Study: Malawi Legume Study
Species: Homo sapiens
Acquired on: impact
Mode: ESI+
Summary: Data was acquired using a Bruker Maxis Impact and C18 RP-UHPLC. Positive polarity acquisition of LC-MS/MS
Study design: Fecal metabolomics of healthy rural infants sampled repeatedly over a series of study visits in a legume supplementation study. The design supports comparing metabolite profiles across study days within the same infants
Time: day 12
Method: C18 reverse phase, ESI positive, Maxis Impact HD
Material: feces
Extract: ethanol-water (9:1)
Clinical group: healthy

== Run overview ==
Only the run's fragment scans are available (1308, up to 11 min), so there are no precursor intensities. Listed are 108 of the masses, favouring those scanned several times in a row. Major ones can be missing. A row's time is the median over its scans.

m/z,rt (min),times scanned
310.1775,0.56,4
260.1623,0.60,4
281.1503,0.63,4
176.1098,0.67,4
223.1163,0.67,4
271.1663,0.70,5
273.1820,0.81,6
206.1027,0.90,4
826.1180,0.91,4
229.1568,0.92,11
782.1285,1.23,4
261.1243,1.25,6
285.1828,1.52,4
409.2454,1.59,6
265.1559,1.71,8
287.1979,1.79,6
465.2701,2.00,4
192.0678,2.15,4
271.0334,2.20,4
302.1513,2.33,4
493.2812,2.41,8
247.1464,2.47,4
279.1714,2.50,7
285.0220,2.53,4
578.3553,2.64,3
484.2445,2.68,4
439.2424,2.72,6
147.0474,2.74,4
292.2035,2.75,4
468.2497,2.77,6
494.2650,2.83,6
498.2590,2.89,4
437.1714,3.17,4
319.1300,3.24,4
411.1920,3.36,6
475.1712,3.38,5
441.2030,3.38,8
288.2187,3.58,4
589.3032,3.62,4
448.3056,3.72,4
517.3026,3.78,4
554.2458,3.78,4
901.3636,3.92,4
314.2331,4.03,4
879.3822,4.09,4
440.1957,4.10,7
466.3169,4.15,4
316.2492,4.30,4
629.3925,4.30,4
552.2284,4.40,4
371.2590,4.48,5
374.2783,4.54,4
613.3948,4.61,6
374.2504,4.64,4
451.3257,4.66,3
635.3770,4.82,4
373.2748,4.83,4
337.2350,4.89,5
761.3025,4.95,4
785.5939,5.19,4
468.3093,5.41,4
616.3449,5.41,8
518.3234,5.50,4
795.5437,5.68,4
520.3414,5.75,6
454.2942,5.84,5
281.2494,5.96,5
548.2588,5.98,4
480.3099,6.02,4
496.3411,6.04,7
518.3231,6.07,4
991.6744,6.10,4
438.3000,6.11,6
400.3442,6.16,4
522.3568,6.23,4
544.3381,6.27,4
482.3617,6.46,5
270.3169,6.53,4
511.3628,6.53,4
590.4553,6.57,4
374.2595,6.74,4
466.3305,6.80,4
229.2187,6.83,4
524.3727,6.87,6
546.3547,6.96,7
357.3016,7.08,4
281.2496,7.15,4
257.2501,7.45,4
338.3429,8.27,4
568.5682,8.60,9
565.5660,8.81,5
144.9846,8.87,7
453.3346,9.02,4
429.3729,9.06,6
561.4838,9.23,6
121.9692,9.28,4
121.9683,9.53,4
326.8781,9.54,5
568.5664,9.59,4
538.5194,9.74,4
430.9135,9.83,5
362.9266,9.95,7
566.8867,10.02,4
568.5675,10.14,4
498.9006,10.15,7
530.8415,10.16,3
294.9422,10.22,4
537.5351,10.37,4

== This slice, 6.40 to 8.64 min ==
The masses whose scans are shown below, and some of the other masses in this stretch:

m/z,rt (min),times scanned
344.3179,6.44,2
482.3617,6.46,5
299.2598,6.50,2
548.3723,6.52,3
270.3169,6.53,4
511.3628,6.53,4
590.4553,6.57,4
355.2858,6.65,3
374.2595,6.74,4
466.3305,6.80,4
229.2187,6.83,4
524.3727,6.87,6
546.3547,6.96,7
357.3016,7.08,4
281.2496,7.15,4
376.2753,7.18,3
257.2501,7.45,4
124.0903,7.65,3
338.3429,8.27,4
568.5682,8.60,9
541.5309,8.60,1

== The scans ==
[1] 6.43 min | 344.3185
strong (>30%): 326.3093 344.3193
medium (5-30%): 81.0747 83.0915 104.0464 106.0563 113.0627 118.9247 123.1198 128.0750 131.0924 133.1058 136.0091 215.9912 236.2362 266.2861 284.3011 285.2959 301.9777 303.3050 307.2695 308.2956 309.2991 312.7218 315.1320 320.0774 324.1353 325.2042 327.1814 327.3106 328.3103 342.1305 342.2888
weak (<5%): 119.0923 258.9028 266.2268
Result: Ion formula probably C20H42NO3+.

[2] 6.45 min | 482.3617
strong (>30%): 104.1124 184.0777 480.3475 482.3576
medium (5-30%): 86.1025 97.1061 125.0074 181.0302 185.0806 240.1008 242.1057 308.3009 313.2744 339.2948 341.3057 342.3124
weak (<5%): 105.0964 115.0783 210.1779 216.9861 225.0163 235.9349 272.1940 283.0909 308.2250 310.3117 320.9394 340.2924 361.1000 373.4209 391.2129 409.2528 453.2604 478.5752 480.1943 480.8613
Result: The ion is C24H53NO6P+. A better scan would help confirm this.

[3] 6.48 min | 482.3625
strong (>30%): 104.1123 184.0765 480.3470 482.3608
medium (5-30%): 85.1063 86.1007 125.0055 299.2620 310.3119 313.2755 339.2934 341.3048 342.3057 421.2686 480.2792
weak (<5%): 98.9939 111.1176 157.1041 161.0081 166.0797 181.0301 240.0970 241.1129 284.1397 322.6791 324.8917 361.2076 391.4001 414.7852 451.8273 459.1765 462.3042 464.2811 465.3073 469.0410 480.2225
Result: The ion is C24H53NO6P+. A better scan would help confirm this.

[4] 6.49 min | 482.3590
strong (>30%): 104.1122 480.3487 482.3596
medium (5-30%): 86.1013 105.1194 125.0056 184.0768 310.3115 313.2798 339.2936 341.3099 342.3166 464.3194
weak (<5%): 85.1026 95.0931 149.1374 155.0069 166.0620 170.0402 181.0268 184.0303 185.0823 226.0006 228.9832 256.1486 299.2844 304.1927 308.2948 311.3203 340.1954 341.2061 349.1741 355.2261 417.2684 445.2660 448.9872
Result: The ion is C24H53NO6P+. A better scan would help confirm this.

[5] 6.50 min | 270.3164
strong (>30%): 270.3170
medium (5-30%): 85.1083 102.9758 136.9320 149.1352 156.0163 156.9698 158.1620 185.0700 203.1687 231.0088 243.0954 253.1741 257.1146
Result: Ion formula probably C18H40N+.

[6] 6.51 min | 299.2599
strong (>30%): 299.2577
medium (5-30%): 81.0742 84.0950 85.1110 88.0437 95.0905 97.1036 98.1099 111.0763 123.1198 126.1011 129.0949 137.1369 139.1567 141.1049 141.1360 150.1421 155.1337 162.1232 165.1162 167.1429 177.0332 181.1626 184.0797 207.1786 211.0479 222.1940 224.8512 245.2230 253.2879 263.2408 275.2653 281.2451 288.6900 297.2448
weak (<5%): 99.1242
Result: Ion formula probably C18H35O3+.

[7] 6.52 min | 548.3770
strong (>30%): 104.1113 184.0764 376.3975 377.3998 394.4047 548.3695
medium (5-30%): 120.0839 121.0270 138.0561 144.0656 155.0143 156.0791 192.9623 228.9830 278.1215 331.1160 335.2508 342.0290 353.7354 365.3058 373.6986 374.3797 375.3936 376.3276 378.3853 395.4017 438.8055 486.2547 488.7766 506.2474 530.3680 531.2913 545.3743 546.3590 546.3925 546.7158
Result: Mass differences fit H2O to 530.3680. By mass alone: 144.0656 C6H10NO3+, 138.0561 C7H8NO2+.

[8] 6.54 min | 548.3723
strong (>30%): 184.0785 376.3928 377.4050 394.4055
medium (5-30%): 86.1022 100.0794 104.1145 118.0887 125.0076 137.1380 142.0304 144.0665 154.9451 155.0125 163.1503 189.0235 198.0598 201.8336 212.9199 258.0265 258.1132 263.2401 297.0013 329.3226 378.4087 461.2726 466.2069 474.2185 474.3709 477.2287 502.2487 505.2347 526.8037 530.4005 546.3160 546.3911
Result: Ion formula probably C28H55NO7P+.

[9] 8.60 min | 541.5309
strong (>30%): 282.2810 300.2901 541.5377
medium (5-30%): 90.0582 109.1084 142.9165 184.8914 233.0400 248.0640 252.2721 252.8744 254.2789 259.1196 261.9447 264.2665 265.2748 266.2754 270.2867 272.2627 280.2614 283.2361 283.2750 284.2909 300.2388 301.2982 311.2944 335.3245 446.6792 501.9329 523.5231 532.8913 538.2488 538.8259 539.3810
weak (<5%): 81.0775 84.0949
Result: Probably Cer 33:1;O2, C33H65NO3, as [M+NH4]+.
Peaks:
- 523.5231 = C33H67N2O2+ (loss of H2O)
- 311.2944 = C20H39O2+
- 300.2901 = C18H38NO2+
- 283.2750 = C17H35N2O+
- 283.2361 = C16H31N2O2+
- 282.2810 = C18H36NO+

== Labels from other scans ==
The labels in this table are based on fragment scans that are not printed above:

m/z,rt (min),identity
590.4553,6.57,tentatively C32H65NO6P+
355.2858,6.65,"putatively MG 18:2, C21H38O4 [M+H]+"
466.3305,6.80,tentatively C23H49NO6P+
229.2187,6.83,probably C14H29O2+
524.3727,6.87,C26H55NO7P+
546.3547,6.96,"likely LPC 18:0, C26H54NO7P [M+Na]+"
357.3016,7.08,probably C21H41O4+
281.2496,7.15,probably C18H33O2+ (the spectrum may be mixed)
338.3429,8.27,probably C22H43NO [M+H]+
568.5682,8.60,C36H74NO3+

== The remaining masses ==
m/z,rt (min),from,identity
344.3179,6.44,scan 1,tentatively C20H42NO3+
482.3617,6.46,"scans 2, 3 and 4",probably C24H53NO6P+
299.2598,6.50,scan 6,tentatively C18H35O3+
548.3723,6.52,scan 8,tentatively C28H55NO7P+
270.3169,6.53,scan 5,tentatively C18H40N+
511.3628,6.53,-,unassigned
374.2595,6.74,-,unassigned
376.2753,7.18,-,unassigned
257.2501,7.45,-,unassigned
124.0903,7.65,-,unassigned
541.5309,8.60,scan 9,"likely Cer 33:1;O2, C33H65NO3 [M+NH4]+"